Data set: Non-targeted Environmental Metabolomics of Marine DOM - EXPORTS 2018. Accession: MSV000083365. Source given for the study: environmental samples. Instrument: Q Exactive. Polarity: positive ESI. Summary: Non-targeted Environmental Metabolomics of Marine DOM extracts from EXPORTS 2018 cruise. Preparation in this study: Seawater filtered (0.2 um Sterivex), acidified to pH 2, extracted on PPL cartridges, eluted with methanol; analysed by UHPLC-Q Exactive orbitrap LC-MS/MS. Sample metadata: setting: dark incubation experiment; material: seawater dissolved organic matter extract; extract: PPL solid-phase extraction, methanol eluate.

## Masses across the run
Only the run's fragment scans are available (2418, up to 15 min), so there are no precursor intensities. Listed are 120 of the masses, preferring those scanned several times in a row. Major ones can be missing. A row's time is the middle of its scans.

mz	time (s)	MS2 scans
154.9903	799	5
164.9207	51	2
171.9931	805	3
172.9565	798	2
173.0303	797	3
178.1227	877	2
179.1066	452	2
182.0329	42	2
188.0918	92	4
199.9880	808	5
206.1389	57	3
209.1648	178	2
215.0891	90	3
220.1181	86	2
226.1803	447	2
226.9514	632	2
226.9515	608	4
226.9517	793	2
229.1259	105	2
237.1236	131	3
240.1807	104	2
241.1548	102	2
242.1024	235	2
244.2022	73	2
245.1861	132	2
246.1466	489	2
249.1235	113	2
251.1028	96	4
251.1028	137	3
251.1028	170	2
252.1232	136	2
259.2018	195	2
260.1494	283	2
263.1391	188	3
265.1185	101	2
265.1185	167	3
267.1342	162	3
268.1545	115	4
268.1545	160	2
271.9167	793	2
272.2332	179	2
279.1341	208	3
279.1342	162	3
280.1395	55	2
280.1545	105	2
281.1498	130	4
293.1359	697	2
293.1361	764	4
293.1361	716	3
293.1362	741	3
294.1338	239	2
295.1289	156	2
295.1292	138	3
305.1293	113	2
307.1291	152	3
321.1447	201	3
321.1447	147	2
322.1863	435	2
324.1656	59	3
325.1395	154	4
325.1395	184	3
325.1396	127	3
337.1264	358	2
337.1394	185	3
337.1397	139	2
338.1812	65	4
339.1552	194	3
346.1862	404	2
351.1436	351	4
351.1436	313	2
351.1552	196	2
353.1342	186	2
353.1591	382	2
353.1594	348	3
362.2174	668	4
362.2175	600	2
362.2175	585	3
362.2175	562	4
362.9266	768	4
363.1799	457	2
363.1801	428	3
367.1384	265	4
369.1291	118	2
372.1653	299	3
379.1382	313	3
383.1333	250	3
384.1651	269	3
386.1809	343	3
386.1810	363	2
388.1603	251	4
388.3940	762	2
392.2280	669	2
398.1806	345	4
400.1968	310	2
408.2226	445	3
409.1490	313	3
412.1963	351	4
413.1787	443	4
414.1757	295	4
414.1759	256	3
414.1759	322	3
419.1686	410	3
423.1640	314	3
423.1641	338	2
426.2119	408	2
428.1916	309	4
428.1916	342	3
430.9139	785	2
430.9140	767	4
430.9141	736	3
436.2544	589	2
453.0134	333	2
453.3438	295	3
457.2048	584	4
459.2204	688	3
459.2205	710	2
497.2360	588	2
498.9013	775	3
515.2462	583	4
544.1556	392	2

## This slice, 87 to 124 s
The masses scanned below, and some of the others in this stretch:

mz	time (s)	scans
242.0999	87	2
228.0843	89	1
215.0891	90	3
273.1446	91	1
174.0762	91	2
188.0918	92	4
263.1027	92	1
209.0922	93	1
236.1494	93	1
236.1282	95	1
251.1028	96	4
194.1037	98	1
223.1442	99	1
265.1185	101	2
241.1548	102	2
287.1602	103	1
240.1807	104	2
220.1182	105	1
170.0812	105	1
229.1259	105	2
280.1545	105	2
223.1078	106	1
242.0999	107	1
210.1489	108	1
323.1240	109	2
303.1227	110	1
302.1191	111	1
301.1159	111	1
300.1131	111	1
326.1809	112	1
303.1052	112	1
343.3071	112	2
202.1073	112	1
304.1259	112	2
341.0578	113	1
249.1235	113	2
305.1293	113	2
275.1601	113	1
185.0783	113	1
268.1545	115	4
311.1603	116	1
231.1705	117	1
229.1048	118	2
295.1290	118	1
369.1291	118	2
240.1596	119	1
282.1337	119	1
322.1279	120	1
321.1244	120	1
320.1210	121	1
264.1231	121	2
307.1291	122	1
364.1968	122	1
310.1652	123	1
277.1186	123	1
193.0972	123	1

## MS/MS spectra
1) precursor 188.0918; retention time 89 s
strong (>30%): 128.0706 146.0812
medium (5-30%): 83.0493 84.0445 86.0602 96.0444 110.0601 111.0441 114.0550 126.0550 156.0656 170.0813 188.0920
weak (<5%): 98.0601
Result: The ion is C8H14NO4+. Confidence 1.00. Likely class: Organooxygen compounds. May be an in-source fragment.
Fragment ions:
  m/z 188.0920 C8H14NO4+ (precursor)
  m/z 170.0813 C8H12NO3+ (loss of H2O)
  m/z 156.0656 C7H10NO3+ (loss of CH4O)
  m/z 146.0812 C6H12NO3+ (loss of C2H2O)
  m/z 128.0706 C6H10NO2+ (loss of C2H4O2)
  m/z 126.0550 C6H8NO2+ (loss of C2H6O2)
  m/z 114.0550 C5H8NO2+ (loss of C3H6O2)
  m/z 111.0441 C6H7O2+ (loss of C2H7NO2)
  m/z 110.0601 C6H8NO+ (loss of C2H6O3)
  m/z 96.0444 C5H6NO+ (loss of C3H8O3)
  m/z 86.0602 C4H8NO+ (loss of C4H6O3)
  m/z 84.0445 C4H6NO+ (loss of C4H8O3)
  m/z 83.0493 C5H7O+ (loss of C3H7NO3)

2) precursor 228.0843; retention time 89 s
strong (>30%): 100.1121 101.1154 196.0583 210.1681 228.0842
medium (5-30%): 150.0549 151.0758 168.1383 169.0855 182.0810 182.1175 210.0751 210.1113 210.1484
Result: Ion C8H15NNaO5+, likely [M+Na]+ of C8H15NO5; structure open. Confidence 0.77.
Fragment ions:
  m/z 228.0842 C8H15NNaO5+ (precursor)
  m/z 196.0583 C7H11NNaO4+ (loss of CH4O)
  m/z 150.0549 C8H8NO2+
  m/z 100.1121 C6H14N+ (loss of C2HNaO5)

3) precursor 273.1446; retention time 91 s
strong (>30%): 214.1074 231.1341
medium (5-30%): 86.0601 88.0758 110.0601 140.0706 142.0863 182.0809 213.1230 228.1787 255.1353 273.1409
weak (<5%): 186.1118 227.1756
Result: The ion is C12H21N2O5+. Confidence 0.99.
Fragment ions:
  m/z 231.1341 C10H19N2O4+ (loss of C2H2O)
  m/z 214.1074 C10H16NO4+ (loss of C2H5NO)
  m/z 213.1230 C10H17N2O3+ (loss of C2H4O2)
  m/z 186.1118 C9H16NO3+ (loss of C3H5NO2)
  m/z 182.0809 C9H12NO3+ (loss of C3H9NO2)
  m/z 142.0863 C7H12NO2+ (loss of C5H9NO3)
  m/z 140.0706 C7H10NO2+ (loss of C5H11NO3)
  m/z 110.0601 C6H8NO+ (loss of C6H13NO4)
  m/z 88.0758 C4H10NO+ (loss of C8H11NO4)
  m/z 86.0601 C4H8NO+ (loss of C8H13NO4)

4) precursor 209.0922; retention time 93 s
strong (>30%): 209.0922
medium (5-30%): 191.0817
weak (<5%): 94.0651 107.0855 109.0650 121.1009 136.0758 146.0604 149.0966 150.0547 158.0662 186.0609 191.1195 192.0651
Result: The ion is C10H13N2O3+. Confidence 0.99.
Fragment ions:
  m/z 209.0922 C10H13N2O3+ (precursor)
  m/z 192.0651 C10H10NO3+ (loss of NH3)
  m/z 191.0817 C10H11N2O2+ (loss of H2O)
  m/z 150.0547 C8H8NO2+ (loss of C2H5NO)
  m/z 146.0604 C9H8NO+ (loss of CH5NO2)
  m/z 136.0758 C8H10NO+ (loss of C2H3NO2)
  m/z 121.1009 C9H13+ (loss of CN2O3)
  m/z 109.0650 C7H9O+ (loss of C3H4N2O2)
  m/z 107.0855 C8H11+ (loss of C2H2N2O3)
  m/z 94.0651 C6H8N+ (loss of C4H5NO3)

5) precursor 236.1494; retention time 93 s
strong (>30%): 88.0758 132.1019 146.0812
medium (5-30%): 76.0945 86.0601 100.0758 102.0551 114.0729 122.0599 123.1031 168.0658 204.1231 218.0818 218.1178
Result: Best ion formula, uncertain: C10H22NO5+. Confidence 0.56.
Fragment ions:
  m/z 204.1231 C9H18NO4+ (loss of CH4O)
  m/z 146.0812 C6H12NO3+ (loss of C4H10O2)
  m/z 132.1019 C6H14NO2+ (loss of C4H8O3)
  m/z 122.0599 C7H8NO+
  m/z 102.0551 C4H8NO2+ (loss of C6H14O3)
  m/z 100.0758 C5H10NO+ (loss of C5H12O4)
  m/z 88.0758 C4H10NO+ (loss of C6H12O4)
  m/z 86.0601 C4H8NO+ (loss of C6H14O4)

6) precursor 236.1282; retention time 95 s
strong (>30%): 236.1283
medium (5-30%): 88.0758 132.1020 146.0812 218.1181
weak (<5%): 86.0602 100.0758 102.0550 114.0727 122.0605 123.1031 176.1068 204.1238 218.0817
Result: The ion is C13H18NO3+. Confidence 0.99.
Fragment ions:
  m/z 236.1283 C13H18NO3+ (precursor)
  m/z 218.1181 C13H16NO2+ (loss of H2O)
  m/z 176.1068 C11H14NO+ (loss of C2H4O2)
  m/z 146.0812 C6H12NO3+ (loss of C7H6)
  m/z 132.1020 C6H14NO2+ (loss of C7H4O)
  m/z 122.0605 C7H8NO+ (loss of C6H10O2)
  m/z 102.0550 C4H8NO2+ (loss of C9H10O)
  m/z 100.0758 C5H10NO+ (loss of C8H8O2)
  m/z 88.0758 C4H10NO+ (loss of C9H8O2)
  m/z 86.0602 C4H8NO+ (loss of C9H10O2)

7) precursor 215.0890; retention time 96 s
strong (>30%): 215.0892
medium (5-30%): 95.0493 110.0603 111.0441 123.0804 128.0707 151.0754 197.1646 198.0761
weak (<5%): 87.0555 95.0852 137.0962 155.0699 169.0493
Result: Best ion formula, uncertain: C8H16NaO5+. A better scan would help confirm this.

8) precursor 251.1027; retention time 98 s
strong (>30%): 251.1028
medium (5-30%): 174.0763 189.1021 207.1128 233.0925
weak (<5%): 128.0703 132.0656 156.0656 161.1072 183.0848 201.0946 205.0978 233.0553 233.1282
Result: The ion is C12H15N2O4+. Confidence 0.99.
Fragment ions:
  m/z 251.1028 C12H15N2O4+ (precursor)
  m/z 233.0925 C12H13N2O3+ (loss of H2O)
  m/z 207.1128 C11H15N2O2+ (loss of CO2)
  m/z 205.0978 C11H13N2O2+ (loss of CH2O2)
  m/z 189.1021 C11H13N2O+ (loss of CH2O3)
  m/z 174.0763 C7H12NO4+ (loss of C5H3N)
  m/z 161.1072 C10H13N2+ (loss of C2H2O4)
  m/z 156.0656 C7H10NO3+ (loss of C5H5NO)
  m/z 132.0656 C5H10NO3+ (loss of C7H5NO)
  m/z 128.0703 C6H10NO2+ (loss of C6H5NO2)

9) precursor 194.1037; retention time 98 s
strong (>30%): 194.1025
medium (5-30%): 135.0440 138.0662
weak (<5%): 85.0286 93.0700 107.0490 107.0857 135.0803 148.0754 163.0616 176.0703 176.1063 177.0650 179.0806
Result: By mass alone: 138.0662 C6H8N3O+, 135.0803 C9H11O+.

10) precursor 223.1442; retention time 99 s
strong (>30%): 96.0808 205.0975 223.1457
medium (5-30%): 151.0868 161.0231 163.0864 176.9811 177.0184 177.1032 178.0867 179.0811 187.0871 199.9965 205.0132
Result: The ion is C12H19N2O2+. Confidence 0.91.
Fragment ions:
  m/z 223.1457 C12H19N2O2+ (precursor)
  m/z 179.0811 C9H11N2O2+ (loss of C3H8)
  m/z 178.0867 C10H12NO2+ (loss of C2H7N)
  m/z 177.1032 C10H13N2O+ (loss of C2H6O)
  m/z 163.0864 C9H11N2O+ (loss of C3H8O)
  m/z 151.0868 C8H11N2O+ (loss of C4H8O)
  m/z 96.0808 C6H10N+ (loss of C6H9NO2)

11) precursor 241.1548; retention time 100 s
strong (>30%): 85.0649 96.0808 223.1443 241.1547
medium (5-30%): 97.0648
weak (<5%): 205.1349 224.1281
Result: The ion is C12H21N2O3+. Confidence 1.00.
Fragment ions:
  m/z 241.1547 C12H21N2O3+ (precursor)
  m/z 223.1443 C12H19N2O2+ (loss of H2O)
  m/z 97.0648 C6H9O+ (loss of C6H12N2O2)
  m/z 96.0808 C6H10N+ (loss of C6H11NO3)
  m/z 85.0649 C5H9O+ (loss of C7H12N2O2)

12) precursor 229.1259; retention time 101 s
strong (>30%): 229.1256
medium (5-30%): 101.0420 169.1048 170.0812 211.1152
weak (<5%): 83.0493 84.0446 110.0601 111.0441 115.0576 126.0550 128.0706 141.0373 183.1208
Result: The ion is C12H21O2S+. Confidence 0.99.
Fragment ions:
  m/z 229.1256 C12H21O2S+ (precursor)
  m/z 211.1152 C12H19OS+ (loss of H2O)
  m/z 183.1208 C11H19S+ (loss of CH2O2)
  m/z 169.1048 C10H17S+ (loss of C2H4O2)
  m/z 141.0373 C7H9OS+ (loss of C5H12O)
  m/z 115.0576 C6H11S+ (loss of C6H10O2)
  m/z 111.0441 C6H7O2+ (loss of C6H14S)
  m/z 101.0420 C5H9S+ (loss of C7H12O2)
  m/z 83.0493 C5H7O+ (loss of C7H14OS)

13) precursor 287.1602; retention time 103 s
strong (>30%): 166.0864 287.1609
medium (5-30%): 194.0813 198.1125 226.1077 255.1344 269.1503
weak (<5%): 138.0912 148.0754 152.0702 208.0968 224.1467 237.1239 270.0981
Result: Best ion formula, uncertain: C13H23N2O5+. Confidence 0.75.
Fragment ions:
  m/z 287.1609 C13H23N2O5+ (precursor)
  m/z 269.1503 C13H21N2O4+ (loss of H2O)
  m/z 255.1344 C12H19N2O4+ (loss of CH4O)
  m/z 237.1239 C12H17N2O3+
  m/z 226.1077 C11H16NO4+ (loss of C2H7NO)
  m/z 208.0968 C11H14NO3+
  m/z 198.1125 C10H16NO3+ (loss of C3H7NO2)
  m/z 194.0813 C10H12NO3+
  m/z 166.0864 C9H12NO2+ (loss of C4H11NO3)
  m/z 152.0702 C8H10NO2+ (loss of C5H13NO3)
  m/z 148.0754 C9H10NO+
  m/z 138.0912 C8H12NO+ (loss of C5H11NO4)

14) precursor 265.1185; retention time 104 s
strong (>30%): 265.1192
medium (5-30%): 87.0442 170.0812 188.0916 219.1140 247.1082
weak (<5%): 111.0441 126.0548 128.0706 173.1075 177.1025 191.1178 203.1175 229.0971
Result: The ion is C13H17N2O4+. Confidence 1.00.
Fragment ions:
  m/z 265.1192 C13H17N2O4+ (precursor)
  m/z 247.1082 C13H15N2O3+ (loss of H2O)
  m/z 229.0971 C13H13N2O2+ (loss of 2 H2O)
  m/z 203.1175 C12H15N2O+ (loss of CH2O3)
  m/z 191.1178 C11H15N2O+ (loss of C2H2O3)
  m/z 188.0916 C8H14NO4+ (loss of C5H3N)
  m/z 177.1025 C10H13N2O+ (loss of C3H4O3)
  m/z 173.1075 C11H13N2+ (loss of C2H4O4)
  m/z 170.0812 C8H12NO3+ (loss of C5H5NO)
  m/z 128.0706 C6H10NO2+ (loss of C7H7NO2)
  m/z 126.0548 C6H8NO2+ (loss of C7H9NO2)
  m/z 111.0441 C6H7O2+ (loss of C7H10N2O2)
  m/z 87.0442 C4H7O2+ (loss of C9H10N2O2)

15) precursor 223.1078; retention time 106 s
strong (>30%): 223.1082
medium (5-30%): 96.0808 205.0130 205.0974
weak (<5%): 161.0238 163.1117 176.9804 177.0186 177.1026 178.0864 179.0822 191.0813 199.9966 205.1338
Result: The ion is C11H15N2O3+. Confidence 1.00.
Fragment ions:
  m/z 223.1082 C11H15N2O3+ (precursor)
  m/z 205.0974 C11H13N2O2+ (loss of H2O)
  m/z 191.0813 C10H11N2O2+ (loss of CH4O)
  m/z 179.0822 C9H11N2O2+ (loss of C2H4O)
  m/z 178.0864 C10H12NO2+ (loss of CH3NO)
  m/z 177.1026 C10H13N2O+ (loss of CH2O2)
  m/z 96.0808 C6H10N+ (loss of C5H5NO3)

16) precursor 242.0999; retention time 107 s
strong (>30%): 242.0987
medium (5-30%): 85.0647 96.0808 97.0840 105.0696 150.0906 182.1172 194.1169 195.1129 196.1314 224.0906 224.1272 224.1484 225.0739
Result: The ion is C9H17NNaO5+. This ion alone may not settle the call.

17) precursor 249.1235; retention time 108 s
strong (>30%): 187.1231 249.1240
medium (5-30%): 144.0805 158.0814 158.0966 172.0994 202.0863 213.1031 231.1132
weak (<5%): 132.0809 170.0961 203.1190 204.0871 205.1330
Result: Ion C13H17N2O3+, likely [M+H]+ of C13H16N2O3; structure open. Confidence 0.89.
Fragment ions:
  m/z 249.1240 C13H17N2O3+ (precursor)
  m/z 231.1132 C13H15N2O2+ (loss of H2O)
  m/z 213.1031 C13H13N2O+ (loss of 2 H2O)
  m/z 202.0863 C12H12NO2+ (loss of CH5NO)
  m/z 187.1231 C12H15N2+ (loss of CH2O3)
  m/z 172.0994 C11H12N2+•
  m/z 158.0966 C11H12N+ (loss of C2H5NO3)
  m/z 158.0814 C7H12NO3+ (loss of C6H5N)
  m/z 144.0805 C10H10N+ (loss of C3H7NO3)

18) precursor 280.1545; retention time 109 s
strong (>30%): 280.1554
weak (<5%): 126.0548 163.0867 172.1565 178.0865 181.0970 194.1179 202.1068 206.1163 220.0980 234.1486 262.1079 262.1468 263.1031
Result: The ion is C15H22NO4+. Confidence 0.98.
Fragment ions:
  m/z 280.1554 C15H22NO4+ (precursor)
  m/z 234.1486 C14H20NO2+ (loss of CH2O2)
  m/z 202.1068 C9H16NO4+ (loss of C6H6)
  m/z 194.1179 C11H16NO2+ (loss of C4H6O2)
  m/z 178.0865 C10H12NO2+ (loss of C5H10O2)
  m/z 126.0548 C6H8NO2+ (loss of C9H14O2)

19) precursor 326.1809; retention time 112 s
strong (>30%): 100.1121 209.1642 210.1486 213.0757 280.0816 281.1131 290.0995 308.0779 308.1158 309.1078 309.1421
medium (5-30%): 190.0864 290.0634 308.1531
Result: Best ion formula, uncertain: C13H28NO8+. The call may need more than this one scan.

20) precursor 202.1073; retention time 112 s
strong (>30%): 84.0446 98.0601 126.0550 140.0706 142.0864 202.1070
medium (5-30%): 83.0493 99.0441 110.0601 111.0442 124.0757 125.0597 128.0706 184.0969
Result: The ion is C9H16NO4+. Confidence 1.00.
Fragment ions:
  m/z 202.1070 C9H16NO4+ (precursor)
  m/z 184.0969 C9H14NO3+ (loss of H2O)
  m/z 142.0864 C7H12NO2+ (loss of C2H4O2)
  m/z 140.0706 C7H10NO2+ (loss of C2H6O2)
  m/z 128.0706 C6H10NO2+ (loss of C3H6O2)
  m/z 126.0550 C6H8NO2+ (loss of C3H8O2)
  m/z 125.0597 C7H9O2+ (loss of C2H7NO2)
  m/z 124.0757 C7H10NO+ (loss of C2H6O3)
  m/z 111.0442 C6H7O2+ (loss of C3H9NO2)
  m/z 110.0601 C6H8NO+ (loss of C3H8O3)
  m/z 99.0441 C5H7O2+ (loss of C4H9NO2)
  m/z 98.0601 C5H8NO+ (loss of C4H8O3)
  m/z 84.0446 C4H6NO+ (loss of C5H10O3)
  m/z 83.0493 C5H7O+ (loss of C4H9NO3)

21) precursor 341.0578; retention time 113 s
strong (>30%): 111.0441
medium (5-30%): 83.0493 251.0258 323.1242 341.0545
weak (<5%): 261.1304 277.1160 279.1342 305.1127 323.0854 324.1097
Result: By mass alone: 111.0441 C6H7O2+, 83.0493 C5H7O+.

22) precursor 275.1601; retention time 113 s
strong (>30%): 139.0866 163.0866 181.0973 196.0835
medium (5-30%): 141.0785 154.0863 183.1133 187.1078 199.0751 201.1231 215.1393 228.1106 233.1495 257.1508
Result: The ion is C12H23N2O5+. Confidence 0.95.
Fragment ions:
  m/z 233.1495 C10H21N2O4+ (loss of C2H2O)
  m/z 228.1106 C10H16N2O4+•
  m/z 215.1393 C10H19N2O3+ (loss of C2H4O2)
  m/z 201.1231 C9H17N2O3+ (loss of C3H6O2)
  m/z 196.0835 C9H12N2O3+•
  m/z 187.1078 C8H15N2O3+ (loss of C4H8O2)
  m/z 183.1133 C9H15N2O2+ (loss of C3H8O3)
  m/z 181.0973 C9H13N2O2+
  m/z 163.0866 C9H11N2O+
  m/z 154.0863 C8H12NO2+ (loss of C4H11NO3)
  m/z 139.0866 C7H11N2O+ (loss of C5H12O4)

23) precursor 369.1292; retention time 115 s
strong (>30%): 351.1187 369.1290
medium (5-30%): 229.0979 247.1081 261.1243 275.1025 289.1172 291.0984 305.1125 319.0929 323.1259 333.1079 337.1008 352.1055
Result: Ion C16H21N2O8+, likely [M+H]+ of C16H20N2O8; structure open. Confidence 0.84.
Fragment ions:
  m/z 369.1290 C16H21N2O8+ (precursor)
  m/z 351.1187 C16H19N2O7+ (loss of H2O)
  m/z 333.1079 C16H17N2O6+ (loss of 2 H2O)
  m/z 319.0929 C15H15N2O6+
  m/z 305.1125 C15H17N2O5+ (loss of CH2O2 + H2O)
  m/z 291.0984 C14H15N2O5+ (loss of C2H6O3)
  m/z 275.1025 C14H15N2O4+ (loss of C2H6O4)
  m/z 261.1243 C14H17N2O3+ (loss of C2H4O5)
  m/z 247.1081 C13H15N2O3+ (loss of C3H6O5)
  m/z 229.0979 C13H13N2O2+ (loss of C3H8O6)

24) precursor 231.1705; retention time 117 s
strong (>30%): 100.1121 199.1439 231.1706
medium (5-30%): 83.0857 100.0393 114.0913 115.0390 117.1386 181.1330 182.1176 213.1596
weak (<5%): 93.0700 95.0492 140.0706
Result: Ion C11H23N2O3+, likely [M+H]+ of C11H22N2O3; structure open. Confidence 0.97.
Candidates for C11H22N2O3 [M+H]+, with the chance of each:
  methyl 4-(6-aminohexylamino)-4-oxobutanoate, COC(=O)CCC(=O)NCCCCCCN: 0.44
  not listed: 0.56
Fragment ions:
  m/z 231.1706 C11H23N2O3+ (precursor)
  m/z 213.1596 C11H21N2O2+ (loss of H2O)
  m/z 199.1439 C10H19N2O2+ (loss of CH4O)
  m/z 182.1176 C10H16NO2+
  m/z 181.1330 C10H17N2O+
  m/z 117.1386 C6H17N2+ (loss of C5H6O3)
  m/z 115.0390 C5H7O3+ (loss of C6H16N2)
  m/z 114.0913 C6H12NO+ (loss of C5H11NO2)
  m/z 100.1121 C6H14N+ (loss of C5H9NO3)
  m/z 100.0393 C4H6NO2+ (loss of C7H17NO)
  m/z 95.0492 C6H7O+
  m/z 93.0700 C7H9+
  m/z 83.0857 C6H11+ (loss of C5H12N2O3)

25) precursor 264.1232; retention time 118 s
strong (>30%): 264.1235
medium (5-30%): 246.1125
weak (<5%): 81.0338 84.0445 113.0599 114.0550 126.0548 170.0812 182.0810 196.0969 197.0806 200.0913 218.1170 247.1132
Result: The ion is C14H18NO4+. Confidence 0.99.
Fragment ions:
  m/z 264.1235 C14H18NO4+ (precursor)
  m/z 246.1125 C14H16NO3+ (loss of H2O)
  m/z 218.1170 C13H16NO2+ (loss of CH2O2)
  m/z 200.0913 C9H14NO4+ (loss of C5H4)
  m/z 197.0806 C10H13O4+ (loss of C4H5N)
  m/z 196.0969 C10H14NO3+ (loss of C4H4O)
  m/z 182.0810 C9H12NO3+ (loss of C5H6O)
  m/z 170.0812 C8H12NO3+ (loss of C6H6O)
  m/z 126.0548 C6H8NO2+ (loss of C8H10O2)
  m/z 114.0550 C5H8NO2+ (loss of C9H10O2)
  m/z 113.0599 C6H9O2+ (loss of C8H9NO2)
  m/z 84.0445 C4H6NO+ (loss of C10H12O3)
  m/z 81.0338 C5H5O+ (loss of C9H13NO3)

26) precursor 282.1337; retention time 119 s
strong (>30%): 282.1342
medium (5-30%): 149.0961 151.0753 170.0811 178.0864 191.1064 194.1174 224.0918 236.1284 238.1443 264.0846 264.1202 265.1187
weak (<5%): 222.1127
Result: Ion C14H20NO5+, likely [M+H]+ of C14H19NO5; structure open. Confidence 0.90.
Candidates for C14H19NO5 [M+H]+, with the chance of each:
  CC(=O)C=CC=C(C)C1CNC(C(=O)O)C1CC(=O)O (in silico): 0.22
  not listed: 0.78
Fragment ions:
  m/z 282.1342 C14H20NO5+ (precursor)
  m/z 238.1443 C13H20NO3+ (loss of CO2)
  m/z 236.1284 C13H18NO3+ (loss of CH2O2)
  m/z 224.0918 C11H14NO4+ (loss of C3H6O)
  m/z 222.1127 C12H16NO3+ (loss of C2H4O2)
  m/z 194.1174 C11H16NO2+ (loss of C3H4O3)
  m/z 191.1064 C12H15O2+ (loss of C2H5NO3)
  m/z 178.0864 C10H12NO2+ (loss of C4H8O3)
  m/z 170.0811 C8H12NO3+ (loss of C6H8O2)
  m/z 151.0753 C9H11O2+ (loss of C5H9NO3)
  m/z 149.0961 C10H13O+ (loss of C4H7NO4)

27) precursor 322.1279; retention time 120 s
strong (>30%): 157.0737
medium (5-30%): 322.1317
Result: Tentative formulas, best first: C16H20NO6+ 0.19.

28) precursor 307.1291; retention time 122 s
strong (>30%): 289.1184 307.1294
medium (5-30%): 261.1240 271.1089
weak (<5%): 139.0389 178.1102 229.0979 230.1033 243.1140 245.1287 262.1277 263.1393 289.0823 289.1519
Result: The ion is C15H19N2O5+. Confidence 1.00.
Fragment ions:
  m/z 307.1294 C15H19N2O5+ (precursor)
  m/z 289.1184 C15H17N2O4+ (loss of H2O)
  m/z 263.1393 C14H19N2O3+ (loss of CO2)
  m/z 261.1240 C14H17N2O3+ (loss of CH2O2)
  m/z 245.1287 C14H17N2O2+ (loss of CH2O3)
  m/z 230.1033 C10H16NO5+ (loss of C5H3N)
  m/z 229.0979 C13H13N2O2+ (loss of C2H6O3)
  m/z 139.0389 C7H7O3+ (loss of C8H12N2O2)

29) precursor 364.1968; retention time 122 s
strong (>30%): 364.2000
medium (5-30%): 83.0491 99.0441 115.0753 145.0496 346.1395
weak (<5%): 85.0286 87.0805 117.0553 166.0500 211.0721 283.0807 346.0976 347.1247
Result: By mass alone: 145.0496 C6H9O4+, 115.0753 C6H11O2+, 99.0441 C5H7O2+, 87.0805 C5H11O+, 85.0286 C4H5O2+, 83.0491 C5H7O+.

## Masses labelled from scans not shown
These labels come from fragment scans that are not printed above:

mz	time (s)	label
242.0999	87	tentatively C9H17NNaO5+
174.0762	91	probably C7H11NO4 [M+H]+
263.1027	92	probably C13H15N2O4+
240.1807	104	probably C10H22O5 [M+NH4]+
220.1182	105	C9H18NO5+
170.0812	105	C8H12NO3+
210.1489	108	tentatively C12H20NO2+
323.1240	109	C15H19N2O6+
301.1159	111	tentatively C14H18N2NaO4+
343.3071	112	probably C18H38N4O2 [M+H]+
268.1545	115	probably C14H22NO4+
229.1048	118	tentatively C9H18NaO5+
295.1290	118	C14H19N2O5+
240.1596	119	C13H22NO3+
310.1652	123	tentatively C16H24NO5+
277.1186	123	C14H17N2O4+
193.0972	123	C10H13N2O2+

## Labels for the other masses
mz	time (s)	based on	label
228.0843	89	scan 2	probably C8H15NO5 [M+Na]+
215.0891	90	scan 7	tentatively C8H16NaO5+
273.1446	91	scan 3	C12H21N2O5+
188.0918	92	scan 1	C8H14NO4+
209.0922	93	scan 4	C10H13N2O3+
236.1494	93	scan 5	tentatively C10H22NO5+
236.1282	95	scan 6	C13H18NO3+
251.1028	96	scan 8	C12H15N2O4+
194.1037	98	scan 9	unknown
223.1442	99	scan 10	C12H19N2O2+
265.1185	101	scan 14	C13H17N2O4+
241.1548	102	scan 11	C12H21N2O3+
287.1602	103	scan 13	tentatively C13H23N2O5+
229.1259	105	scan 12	C12H21O2S+
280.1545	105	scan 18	C15H22NO4+
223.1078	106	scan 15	C11H15N2O3+
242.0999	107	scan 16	probably C9H17NNaO5+
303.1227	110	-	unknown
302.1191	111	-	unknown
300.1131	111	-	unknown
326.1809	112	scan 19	tentatively C13H28NO8+
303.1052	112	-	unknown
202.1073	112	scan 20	C9H16NO4+
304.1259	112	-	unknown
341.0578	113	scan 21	unknown
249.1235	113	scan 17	probably C13H16N2O3 [M+H]+
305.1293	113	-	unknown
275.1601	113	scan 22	C12H23N2O5+
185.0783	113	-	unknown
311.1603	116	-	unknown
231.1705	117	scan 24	probably C11H22N2O3 [M+H]+
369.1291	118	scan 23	probably C16H20N2O8 [M+H]+
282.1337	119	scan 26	probably C14H19NO5 [M+H]+
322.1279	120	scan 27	unknown
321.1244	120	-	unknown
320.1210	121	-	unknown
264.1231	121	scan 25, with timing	probably [M+H-H2O]+ of the molecule that gives 282.1337 (C14H19NO5)
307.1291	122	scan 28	C15H19N2O5+
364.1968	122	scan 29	unknown

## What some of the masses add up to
- At 119 s, 2 masses probably come from one molecule, C14H19NO5: 282.1337 [M+H]+ and 264.1231 [M+H-H2O]+.